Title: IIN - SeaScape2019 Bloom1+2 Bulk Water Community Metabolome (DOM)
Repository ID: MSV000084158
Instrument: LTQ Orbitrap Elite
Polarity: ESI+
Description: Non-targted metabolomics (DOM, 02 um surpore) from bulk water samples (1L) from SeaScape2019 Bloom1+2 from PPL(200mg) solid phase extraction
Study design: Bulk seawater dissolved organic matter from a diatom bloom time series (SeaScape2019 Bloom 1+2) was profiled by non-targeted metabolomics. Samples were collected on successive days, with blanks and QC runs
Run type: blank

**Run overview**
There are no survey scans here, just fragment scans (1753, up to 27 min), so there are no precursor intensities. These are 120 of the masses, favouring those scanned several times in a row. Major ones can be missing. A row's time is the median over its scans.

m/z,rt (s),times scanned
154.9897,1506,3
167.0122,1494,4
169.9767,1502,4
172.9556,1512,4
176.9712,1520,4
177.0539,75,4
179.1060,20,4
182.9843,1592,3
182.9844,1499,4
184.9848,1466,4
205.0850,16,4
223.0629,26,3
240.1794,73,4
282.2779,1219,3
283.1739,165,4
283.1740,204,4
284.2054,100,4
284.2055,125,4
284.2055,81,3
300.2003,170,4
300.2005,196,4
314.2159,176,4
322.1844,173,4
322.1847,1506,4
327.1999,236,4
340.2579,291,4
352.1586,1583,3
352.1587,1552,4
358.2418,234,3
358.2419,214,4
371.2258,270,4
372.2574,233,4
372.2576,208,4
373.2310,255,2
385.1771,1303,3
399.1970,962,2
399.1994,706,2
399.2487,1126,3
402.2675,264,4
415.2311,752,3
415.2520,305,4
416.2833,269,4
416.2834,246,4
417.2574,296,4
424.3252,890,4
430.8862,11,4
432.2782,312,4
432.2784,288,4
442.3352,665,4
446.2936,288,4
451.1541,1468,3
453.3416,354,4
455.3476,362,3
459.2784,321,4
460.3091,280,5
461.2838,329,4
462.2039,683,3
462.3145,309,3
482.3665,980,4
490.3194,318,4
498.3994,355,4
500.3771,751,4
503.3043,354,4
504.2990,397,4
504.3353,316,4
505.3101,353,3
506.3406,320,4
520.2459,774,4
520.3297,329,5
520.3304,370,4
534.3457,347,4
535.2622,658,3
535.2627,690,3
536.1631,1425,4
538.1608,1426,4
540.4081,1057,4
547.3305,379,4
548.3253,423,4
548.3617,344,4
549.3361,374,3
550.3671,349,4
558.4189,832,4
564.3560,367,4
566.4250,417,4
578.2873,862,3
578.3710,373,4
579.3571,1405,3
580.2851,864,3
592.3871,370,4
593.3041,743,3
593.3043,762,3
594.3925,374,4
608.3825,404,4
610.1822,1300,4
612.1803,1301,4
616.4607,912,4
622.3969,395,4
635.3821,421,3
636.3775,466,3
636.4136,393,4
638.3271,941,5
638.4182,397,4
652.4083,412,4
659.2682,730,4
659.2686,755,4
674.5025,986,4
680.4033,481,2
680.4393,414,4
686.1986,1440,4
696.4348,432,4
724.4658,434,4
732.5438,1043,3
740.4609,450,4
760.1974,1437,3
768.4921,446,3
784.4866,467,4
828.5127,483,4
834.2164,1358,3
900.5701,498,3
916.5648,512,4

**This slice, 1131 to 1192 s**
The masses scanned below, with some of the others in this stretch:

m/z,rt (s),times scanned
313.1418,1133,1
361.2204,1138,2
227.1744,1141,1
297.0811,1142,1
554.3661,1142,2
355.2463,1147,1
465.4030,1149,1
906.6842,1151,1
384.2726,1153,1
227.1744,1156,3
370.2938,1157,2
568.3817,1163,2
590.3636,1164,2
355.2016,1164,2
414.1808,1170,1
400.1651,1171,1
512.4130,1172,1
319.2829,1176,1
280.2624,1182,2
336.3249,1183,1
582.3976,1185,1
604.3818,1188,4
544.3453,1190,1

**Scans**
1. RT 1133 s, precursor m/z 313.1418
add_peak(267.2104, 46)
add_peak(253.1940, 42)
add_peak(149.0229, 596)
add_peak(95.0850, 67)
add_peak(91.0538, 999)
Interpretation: Tentatively Benzyl butyl phthalate, CCCCOC(=O)c1ccccc1C(=O)OCc1ccccc1 or a related isomer (C19H20O4, [M+H]+). Likely class: Benzene and substituted derivatives.
Annotated peaks:
  91.0538 = C7H7+
  95.0850 = C7H11+
  149.0229 = C8H5O3+

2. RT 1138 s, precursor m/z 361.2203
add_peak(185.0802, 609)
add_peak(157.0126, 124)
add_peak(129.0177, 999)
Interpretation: Tributyl citrate, C18H32O7, [M+H]+, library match (level 2). SMILES CCCCOC(=O)CC(O)(CC(=O)OCCCC)C(=O)OCCCC. Belongs to Organic acids and derivatives > Carboxylic acids and derivatives.
Annotated peaks:
  129.0177 = C5H5O4+
  157.0126 = C6H5O5+
  185.0802 = C9H13O4+

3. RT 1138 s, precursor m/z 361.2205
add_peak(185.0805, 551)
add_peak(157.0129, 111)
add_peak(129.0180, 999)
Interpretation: Level 2: Tributyl citrate | C18H32O7 | [M+H]+ | C(C(=O)OCCCC)C(O)(CC(=O)OCCCC)C(=O)OCCCC Regioisomers cannot be ruled out by MS2. (Organic acids and derivatives > Carboxylic acids and derivatives).
Annotated peaks:
  129.0180 = C5H5O4+
  157.0129 = C6H5O5+
  185.0805 = C9H13O4+

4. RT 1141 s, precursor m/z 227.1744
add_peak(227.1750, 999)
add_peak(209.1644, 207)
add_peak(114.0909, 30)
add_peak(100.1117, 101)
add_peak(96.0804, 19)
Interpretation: Ion C12H23N2O2+, likely [M+H]+ of C12H22N2O2; structure open.
Possible structures for C12H22N2O2 [M+H]+ (probability):
  41% 1,8-diazacyclotetradeca-7,14-diene-7,14-diol, OC1=NCCCCCC(O)=NCCCCC1
  11% 1,8-diazacyclotetradecane-2,7-dione, O=C1CCCCC(=O)NCCCCCCN1
  6% 6-(3,4,5,6-tetrahydro-2H-azepin-7-ylamino)hexanoic acid, O=C(O)CCCCCNC1=NCCCCC1
  42% something else
Annotated peaks:
  96.0804 = C6H10N+
  100.1117 = C6H14N+
  114.0909 = C6H12NO+
  209.1644 = C12H21N2O+
  227.1750 = C12H23N2O2+ (precursor)

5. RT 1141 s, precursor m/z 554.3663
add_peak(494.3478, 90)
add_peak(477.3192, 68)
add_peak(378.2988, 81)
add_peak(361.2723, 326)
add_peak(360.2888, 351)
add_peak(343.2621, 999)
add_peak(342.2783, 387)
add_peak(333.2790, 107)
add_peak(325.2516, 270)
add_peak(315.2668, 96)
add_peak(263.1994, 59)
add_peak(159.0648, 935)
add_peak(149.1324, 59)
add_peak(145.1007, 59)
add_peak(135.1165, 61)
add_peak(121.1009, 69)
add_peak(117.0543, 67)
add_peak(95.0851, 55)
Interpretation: Formula candidates: C30H52NO8+, score 0.87. If C30H52NO8+: fragments: 494.3478 C28H48NO6+, 477.3192 C28H45O6+, 378.2988 C23H40NO3+, 361.2723 C23H37O3+, 360.2888 C23H38NO2+, 343.2621 C23H35O2+, 342.2783 C23H36NO+, 333.2790 C22H37O2+, 315.2668 C22H35O+, 263.1994 C17H27O2+, 159.0648 C7H11O4+, 149.1324 C11H17+, 145.1007 C11H13+, 135.1165 C10H15+, 121.1009 C9H13+, 117.0543 C5H9O3+, 95.0851 C7H11+. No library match.

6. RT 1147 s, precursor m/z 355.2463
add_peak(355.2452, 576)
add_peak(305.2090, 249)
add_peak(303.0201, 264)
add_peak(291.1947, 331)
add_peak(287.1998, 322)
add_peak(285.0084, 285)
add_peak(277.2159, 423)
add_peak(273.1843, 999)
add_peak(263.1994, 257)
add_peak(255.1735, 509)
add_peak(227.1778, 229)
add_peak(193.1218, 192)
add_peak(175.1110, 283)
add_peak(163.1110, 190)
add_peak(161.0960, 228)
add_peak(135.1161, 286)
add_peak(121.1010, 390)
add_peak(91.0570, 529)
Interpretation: Ion C20H35O5+, likely [M+H]+ of C20H34O5; structure open.
Annotated peaks:
  121.1010 = C9H13+
  135.1161 = C10H15+
  161.0960 = C11H13O+
  163.1110 = C11H15O+
  175.1110 = C12H15O+
  193.1218 = C12H17O2+
  227.1778 = C17H23+
  255.1735 = C18H23O+
  263.1994 = C17H27O2+
  273.1843 = C18H25O2+
  277.2159 = C18H29O2+
  287.1998 = C19H27O2+
  291.1947 = C18H27O3+
  355.2452 = C20H35O5+ (precursor)

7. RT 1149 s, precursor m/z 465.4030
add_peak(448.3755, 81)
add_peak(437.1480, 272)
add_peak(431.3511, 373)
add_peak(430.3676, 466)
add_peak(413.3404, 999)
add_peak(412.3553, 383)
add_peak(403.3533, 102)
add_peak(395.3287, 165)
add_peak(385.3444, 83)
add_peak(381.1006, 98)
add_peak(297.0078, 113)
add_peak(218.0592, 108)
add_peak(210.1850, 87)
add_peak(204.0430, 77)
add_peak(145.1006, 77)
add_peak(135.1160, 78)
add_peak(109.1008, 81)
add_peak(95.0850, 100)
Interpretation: Best ion formula, uncertain: C28H53N2O3+. Much of the strong signal is not assigned to this ion.

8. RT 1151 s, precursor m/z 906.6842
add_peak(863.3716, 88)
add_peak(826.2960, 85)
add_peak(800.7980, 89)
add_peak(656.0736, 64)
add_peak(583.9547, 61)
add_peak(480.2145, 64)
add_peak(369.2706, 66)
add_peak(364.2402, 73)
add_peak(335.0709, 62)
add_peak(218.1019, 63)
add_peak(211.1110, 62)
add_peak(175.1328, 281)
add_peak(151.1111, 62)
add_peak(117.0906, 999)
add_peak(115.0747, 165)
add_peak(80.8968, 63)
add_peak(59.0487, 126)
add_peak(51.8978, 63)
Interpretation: Fragments with one fitting formula: 151.1111 C10H15O+, 117.0906 C6H13O2+, 115.0747 C6H11O2+, 59.0487 C3H7O+. No formula scored well. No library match.

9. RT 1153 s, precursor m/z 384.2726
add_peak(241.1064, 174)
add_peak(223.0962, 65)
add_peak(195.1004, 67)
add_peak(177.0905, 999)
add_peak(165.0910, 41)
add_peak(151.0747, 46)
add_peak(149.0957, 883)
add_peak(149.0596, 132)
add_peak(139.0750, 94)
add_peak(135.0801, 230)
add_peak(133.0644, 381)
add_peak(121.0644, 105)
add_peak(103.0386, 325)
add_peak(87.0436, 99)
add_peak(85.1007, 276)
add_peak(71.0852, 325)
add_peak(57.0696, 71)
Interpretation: Ion formula C21H38NO5+; adduct and structure open.
Annotated peaks:
  57.0696 = C4H9+
  71.0852 = C5H11+
  85.1007 = C6H13+
  87.0436 = C4H7O2+
  103.0386 = C4H7O3+
  121.0644 = C8H9O+
  133.0644 = C9H9O+
  135.0801 = C9H11O+
  139.0750 = C8H11O2+
  149.0596 = C9H9O2+
  149.0957 = C10H13O+
  151.0747 = C9H11O2+
  165.0910 = C10H13O2+
  177.0905 = C11H13O2+
  195.1004 = C11H15O3+
  241.1064 = C12H17O5+

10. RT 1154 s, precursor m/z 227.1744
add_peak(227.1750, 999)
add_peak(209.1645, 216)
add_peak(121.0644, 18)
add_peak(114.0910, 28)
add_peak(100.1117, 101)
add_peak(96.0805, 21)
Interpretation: Ion formula C12H23N2O2+; adduct and structure open.
Annotated peaks:
  96.0805 = C6H10N+
  100.1117 = C6H14N+
  114.0910 = C6H12NO+
  121.0644 = C8H9O+
  209.1645 = C12H21N2O+
  227.1750 = C12H23N2O2+ (precursor)

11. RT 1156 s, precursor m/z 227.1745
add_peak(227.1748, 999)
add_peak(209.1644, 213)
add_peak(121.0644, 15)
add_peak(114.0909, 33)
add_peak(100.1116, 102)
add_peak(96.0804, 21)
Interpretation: Ion formula C12H23N2O2+; adduct and structure open.
Annotated peaks:
  96.0804 = C6H10N+
  100.1116 = C6H14N+
  114.0909 = C6H12NO+
  121.0644 = C8H9O+
  209.1644 = C12H21N2O+
  227.1748 = C12H23N2O2+ (precursor)

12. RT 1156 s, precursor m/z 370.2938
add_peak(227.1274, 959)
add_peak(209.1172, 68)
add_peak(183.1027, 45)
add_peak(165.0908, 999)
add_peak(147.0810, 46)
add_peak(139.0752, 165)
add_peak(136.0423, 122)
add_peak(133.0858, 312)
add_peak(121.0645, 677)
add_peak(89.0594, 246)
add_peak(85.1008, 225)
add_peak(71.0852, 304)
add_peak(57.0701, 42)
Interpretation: Ion C21H40NO4+, likely [M+NH4]+ of C21H36O4; structure open. Likely class: Phenol ethers.
Possible structures for C21H36O4 [M+NH4]+ (probability):
  29% CCCCCCC(C)(C)c1ccc(OCCOCCOCCO)cc1
  71% something else
Annotated peaks:
  57.0701 = C4H9+
  71.0852 = C5H11+
  85.1008 = C6H13+
  121.0645 = C8H9O+
  139.0752 = C8H11O2+
  147.0810 = C10H11O+
  165.0908 = C10H13O2+
  227.1274 = C12H19O4+

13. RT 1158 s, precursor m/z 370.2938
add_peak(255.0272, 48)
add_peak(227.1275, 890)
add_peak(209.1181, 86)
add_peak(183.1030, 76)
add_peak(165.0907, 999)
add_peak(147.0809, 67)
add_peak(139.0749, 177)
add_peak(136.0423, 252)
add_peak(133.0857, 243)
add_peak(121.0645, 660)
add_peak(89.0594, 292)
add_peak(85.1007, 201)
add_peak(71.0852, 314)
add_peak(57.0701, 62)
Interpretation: Ion C21H40NO4+, likely [M+NH4]+ of C21H36O4; structure open. Likely class: Phenol ethers.
Possible structures for C21H36O4 [M+NH4]+ (probability):
  29% CCCCCCC(C)(C)c1ccc(OCCOCCOCCO)cc1
  71% something else
Annotated peaks:
  57.0701 = C4H9+
  71.0852 = C5H11+
  85.1007 = C6H13+
  121.0645 = C8H9O+
  139.0749 = C8H11O2+
  147.0809 = C10H11O+
  165.0907 = C10H13O2+
  227.1275 = C12H19O4+

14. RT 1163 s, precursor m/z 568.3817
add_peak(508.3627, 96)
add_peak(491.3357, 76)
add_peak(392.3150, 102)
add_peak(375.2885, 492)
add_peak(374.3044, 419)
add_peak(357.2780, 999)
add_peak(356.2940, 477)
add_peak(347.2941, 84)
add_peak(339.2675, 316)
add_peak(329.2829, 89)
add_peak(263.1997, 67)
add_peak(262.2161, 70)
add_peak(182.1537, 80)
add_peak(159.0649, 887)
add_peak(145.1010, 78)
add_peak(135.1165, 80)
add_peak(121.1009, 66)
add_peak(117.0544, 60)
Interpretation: Best ion formula, uncertain: C31H54NO8+.
Annotated peaks:
  117.0544 = C5H9O3+
  121.1009 = C9H13+
  135.1165 = C10H15+
  145.1010 = C11H13+
  159.0649 = C7H11O4+
  182.1537 = C11H20NO+
  262.2161 = C17H28NO+
  263.1997 = C17H27O2+
  329.2829 = C23H37O+
  347.2941 = C23H39O2+
  356.2940 = C24H38NO+
  357.2780 = C24H37O2+
  374.3044 = C24H40NO2+
  375.2885 = C24H39O3+
  392.3150 = C24H42NO3+
  491.3357 = C29H47O6+
  508.3627 = C29H50NO6+

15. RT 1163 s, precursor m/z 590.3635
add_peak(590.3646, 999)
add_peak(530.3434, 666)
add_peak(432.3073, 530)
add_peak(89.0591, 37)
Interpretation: Mass differences fit C2H4O2 to 530.3434. Fragments with one fitting formula: 89.0591 C4H9O2+. Formula candidates: C26H57NO11P+, score 0.38; C31H53NNaO8+, score 0.24. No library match.

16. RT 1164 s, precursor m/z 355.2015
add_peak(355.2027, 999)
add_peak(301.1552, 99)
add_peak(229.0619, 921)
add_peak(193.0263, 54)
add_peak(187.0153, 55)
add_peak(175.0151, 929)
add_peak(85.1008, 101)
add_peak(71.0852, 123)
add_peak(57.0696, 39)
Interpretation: Ion C19H32O4P+, likely [M+H]+ of C19H31O4P; structure open. Likely class: Organic phosphoric acids and derivatives.
Annotated peaks:
  57.0696 = C4H9+
  71.0852 = C5H11+
  85.1008 = C6H13+
  175.0151 = C6H8O4P+
  187.0153 = C7H8O4P+
  229.0619 = C10H14O4P+
  301.1552 = C15H26O4P+
  355.2027 = C19H32O4P+ (precursor)

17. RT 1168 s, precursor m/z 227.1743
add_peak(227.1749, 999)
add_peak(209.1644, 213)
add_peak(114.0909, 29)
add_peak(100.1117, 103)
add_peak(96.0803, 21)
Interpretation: Ion C12H23N2O2+, likely [M+H]+ of C12H22N2O2; structure open.
Possible structures for C12H22N2O2 [M+H]+ (probability):
  41% 1,8-diazacyclotetradeca-7,14-diene-7,14-diol, OC1=NCCCCCC(O)=NCCCCC1
  11% 1,8-diazacyclotetradecane-2,7-dione, O=C1CCCCC(=O)NCCCCCCN1
  6% 6-(3,4,5,6-tetrahydro-2H-azepin-7-ylamino)hexanoic acid, O=C(O)CCCCCNC1=NCCCCC1
  42% something else
Annotated peaks:
  96.0803 = C6H10N+
  100.1117 = C6H14N+
  114.0909 = C6H12NO+
  209.1644 = C12H21N2O+
  227.1749 = C12H23N2O2+ (precursor)

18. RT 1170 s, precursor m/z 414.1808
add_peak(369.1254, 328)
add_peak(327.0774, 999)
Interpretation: Best ion formula, uncertain: C22H25FN3O4+.
Annotated peaks:
  327.0774 = C17H12FN2O4+

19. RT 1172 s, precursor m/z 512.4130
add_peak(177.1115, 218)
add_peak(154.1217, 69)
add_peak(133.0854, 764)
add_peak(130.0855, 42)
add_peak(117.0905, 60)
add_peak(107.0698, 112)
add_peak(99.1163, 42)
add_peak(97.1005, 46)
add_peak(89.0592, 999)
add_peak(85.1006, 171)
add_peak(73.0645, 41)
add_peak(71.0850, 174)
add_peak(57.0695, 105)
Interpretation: Ion formula C26H58NO8+; adduct and structure open. Likely class: Organooxygen compounds.
Annotated peaks:
  57.0695 = C4H9+
  71.0850 = C5H11+
  73.0645 = C4H9O+
  85.1006 = C6H13+
  89.0592 = C4H9O2+
  97.1005 = C7H13+
  99.1163 = C7H15+
  107.0698 = C4H11O3+
  117.0905 = C6H13O2+
  133.0854 = C6H13O3+
  154.1217 = C9H16NO+
  177.1115 = C8H17O4+

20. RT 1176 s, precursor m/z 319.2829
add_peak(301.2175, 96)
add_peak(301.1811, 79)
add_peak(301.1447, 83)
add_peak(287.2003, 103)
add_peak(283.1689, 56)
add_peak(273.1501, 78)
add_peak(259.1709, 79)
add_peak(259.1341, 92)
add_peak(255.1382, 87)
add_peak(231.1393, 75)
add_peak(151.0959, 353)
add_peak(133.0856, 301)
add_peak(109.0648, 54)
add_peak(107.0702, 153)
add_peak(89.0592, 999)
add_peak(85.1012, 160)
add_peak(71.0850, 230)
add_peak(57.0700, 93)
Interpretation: Tentatively Triethylene Glycol Monododecyl Ether, CCCCCCCCCCCCOCCOCCOCCO or a related isomer (C18H38O4, [M+H]+). Likely class: Organooxygen compounds.
Annotated peaks:
  57.0700 = C4H9+
  71.0850 = C5H11+
  85.1012 = C6H13+
  107.0702 = C4H11O3+
  109.0648 = C7H9O+
  151.0959 = C6H15O4+

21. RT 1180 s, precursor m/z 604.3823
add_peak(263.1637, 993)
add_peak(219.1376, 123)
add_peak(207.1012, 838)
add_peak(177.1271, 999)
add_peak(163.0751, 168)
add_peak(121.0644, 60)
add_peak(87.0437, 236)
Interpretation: [M+NH4]+ of C34H50O8, probably Cc1cc(CCC(=O)OCCOCCOCCOC(=O)CCc2cc(C)c(O)c(C(C)(C)C)c2)cc(C(C)(C)C)c1O. Likely class: Benzene and substituted derivatives.
Possible structures for C34H50O8 [M+NH4]+ (probability):
  85% Cc1cc(CCC(=O)OCCOCCOCCOC(=O)CCc2cc(C)c(O)c(C(C)(C)C)c2)cc(C(C)(C)C)c1O
  15% something else
Annotated peaks:
  87.0437 = C4H7O2+
  121.0644 = C8H9O+
  163.0751 = C10H11O2+
  177.1271 = C12H17O+ (piece *Cc1cc(C)c(O)c(C(C)(C)C)c1)
  207.1012 = C12H15O3+
  219.1376 = C14H19O2+ (piece *C(=O)CCc1cc(C)c(O)c(C(C)(C)C)c1)
  263.1637 = C16H23O3+ (piece *CCOC(=O)CCc1cc(C)c(O)c(C(C)(C)C)c1)

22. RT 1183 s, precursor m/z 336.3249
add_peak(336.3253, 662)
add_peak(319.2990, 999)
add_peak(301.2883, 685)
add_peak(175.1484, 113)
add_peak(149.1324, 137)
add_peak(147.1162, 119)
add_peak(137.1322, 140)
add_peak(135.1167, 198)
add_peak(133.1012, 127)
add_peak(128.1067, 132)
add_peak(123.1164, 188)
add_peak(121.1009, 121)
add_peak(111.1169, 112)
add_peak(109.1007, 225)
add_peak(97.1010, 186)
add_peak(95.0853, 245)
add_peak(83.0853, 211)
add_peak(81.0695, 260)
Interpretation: Tentatively the lipid FA 22:2 amide (C22H41NO, [M+H]+).
Annotated peaks:
  81.0695 = C6H9+
  83.0853 = C6H11+
  95.0853 = C7H11+
  97.1010 = C7H13+
  109.1007 = C8H13+
  111.1169 = C8H15+
  121.1009 = C9H13+
  123.1164 = C9H15+
  128.1067 = C7H14NO+
  133.1012 = C10H13+
  135.1167 = C10H15+
  137.1322 = C10H17+
  147.1162 = C11H15+
  149.1324 = C11H17+
  175.1484 = C13H19+
  301.2883 = C22H37+
  319.2990 = C22H39O+
  336.3253 = C22H42NO+ (precursor)

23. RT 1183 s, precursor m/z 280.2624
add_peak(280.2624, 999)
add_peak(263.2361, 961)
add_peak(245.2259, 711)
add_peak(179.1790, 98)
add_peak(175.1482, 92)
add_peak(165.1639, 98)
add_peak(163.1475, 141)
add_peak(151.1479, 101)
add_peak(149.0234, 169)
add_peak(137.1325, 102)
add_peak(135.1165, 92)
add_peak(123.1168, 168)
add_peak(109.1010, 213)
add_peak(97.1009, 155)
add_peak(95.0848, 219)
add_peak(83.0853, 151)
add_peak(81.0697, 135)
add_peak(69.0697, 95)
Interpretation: Ion formula C18H34NO+; adduct and structure open.
Annotated peaks:
  69.0697 = C5H9+
  81.0697 = C6H9+
  83.0853 = C6H11+
  95.0848 = C7H11+
  97.1009 = C7H13+
  109.1010 = C8H13+
  123.1168 = C9H15+
  135.1165 = C10H15+
  137.1325 = C10H17+
  151.1479 = C11H19+
  163.1475 = C12H19+
  165.1639 = C12H21+
  179.1790 = C13H23+
  245.2259 = C18H29+
  263.2361 = C18H31O+
  280.2624 = C18H34NO+ (precursor)

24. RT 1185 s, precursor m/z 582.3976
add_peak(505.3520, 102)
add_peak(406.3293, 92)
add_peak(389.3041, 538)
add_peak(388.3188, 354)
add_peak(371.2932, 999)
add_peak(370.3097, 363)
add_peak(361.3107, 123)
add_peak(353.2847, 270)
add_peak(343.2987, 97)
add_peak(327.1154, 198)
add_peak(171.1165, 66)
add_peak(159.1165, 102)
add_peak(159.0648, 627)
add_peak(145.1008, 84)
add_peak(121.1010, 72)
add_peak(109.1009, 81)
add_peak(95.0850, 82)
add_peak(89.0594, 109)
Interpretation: Best ion formula, uncertain: C32H56NO8+.
Annotated peaks:
  95.0850 = C7H11+
  109.1009 = C8H13+
  121.1010 = C9H13+
  145.1008 = C11H13+
  159.0648 = C7H11O4+
  159.1165 = C12H15+
  171.1165 = C13H15+
  343.2987 = C24H39O+
  370.3097 = C25H40NO+
  371.2932 = C25H39O2+
  388.3188 = C25H42NO2+
  389.3041 = C25H41O3+
  406.3293 = C25H44NO3+
  505.3520 = C30H49O6+

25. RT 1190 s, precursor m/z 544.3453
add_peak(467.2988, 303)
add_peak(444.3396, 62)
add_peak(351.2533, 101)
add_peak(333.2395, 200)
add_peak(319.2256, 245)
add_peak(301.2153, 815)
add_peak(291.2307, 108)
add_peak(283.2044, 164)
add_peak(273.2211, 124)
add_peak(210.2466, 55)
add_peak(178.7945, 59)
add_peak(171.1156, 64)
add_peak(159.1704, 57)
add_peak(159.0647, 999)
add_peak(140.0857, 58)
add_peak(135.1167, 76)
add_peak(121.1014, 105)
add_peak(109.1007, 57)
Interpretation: Best ion formula, uncertain: C28H50NO9+. Likely class: Prenol lipids.
Annotated peaks:
  109.1007 = C8H13+
  121.1014 = C9H13+
  135.1167 = C10H15+
  159.0647 = C7H11O4+
  171.1156 = C13H15+
  273.2211 = C19H29O+
  283.2044 = C20H27O+
  291.2307 = C19H31O2+
  319.2256 = C20H31O3+
  467.2988 = C26H43O7+

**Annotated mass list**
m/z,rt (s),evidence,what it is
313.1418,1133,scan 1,"tentatively Benzyl butyl phthalate or an isomer, C19H20O4 [M+H]+, usually a lab contaminant"
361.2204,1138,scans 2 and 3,"putatively Tributyl citrate, C18H32O7 [M+H]+, usually a lab contaminant"
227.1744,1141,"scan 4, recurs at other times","probably C12H22N2O2 [M+H]+ (perhaps background, or a peak's tail)"
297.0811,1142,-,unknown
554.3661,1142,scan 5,unknown
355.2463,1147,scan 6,probably C20H34O5 [M+H]+
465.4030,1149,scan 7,tentatively C28H53N2O3+ (the spectrum may be mixed)
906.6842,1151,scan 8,unknown
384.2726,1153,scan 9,C21H38NO5+
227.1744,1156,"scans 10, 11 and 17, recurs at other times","probably C12H22N2O2 [M+H]+ (perhaps background, or a peak's tail)"
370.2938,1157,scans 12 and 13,probably C21H36O4 [M+NH4]+
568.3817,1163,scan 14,tentatively C31H54NO8+
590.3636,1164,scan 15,unknown
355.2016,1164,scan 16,probably C19H31O4P [M+H]+
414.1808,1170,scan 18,tentatively C22H25FN3O4+
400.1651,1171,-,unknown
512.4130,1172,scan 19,C26H58NO8+
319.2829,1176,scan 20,"tentatively Triethylene Glycol Monododecyl Ether or an isomer, C18H38O4 [M+H]+, usually a lab contaminant"
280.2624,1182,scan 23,C18H34NO+
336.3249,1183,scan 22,"tentatively FA 22:2 amide, C22H41NO [M+H]+, usually a lab contaminant"
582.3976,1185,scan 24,tentatively C32H56NO8+
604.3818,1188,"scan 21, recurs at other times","likely Cc1cc(CCC(=O)OCCOCCOCCOC(=O)CCc2cc(C)c(O)c(C(C)(C)C)c2)cc(C(C)(C)C)c1O, C34H50O8 [M+NH4]+, usually a lab contaminant (perhaps background, or a peak's tail)"
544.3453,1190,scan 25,tentatively C28H50NO9+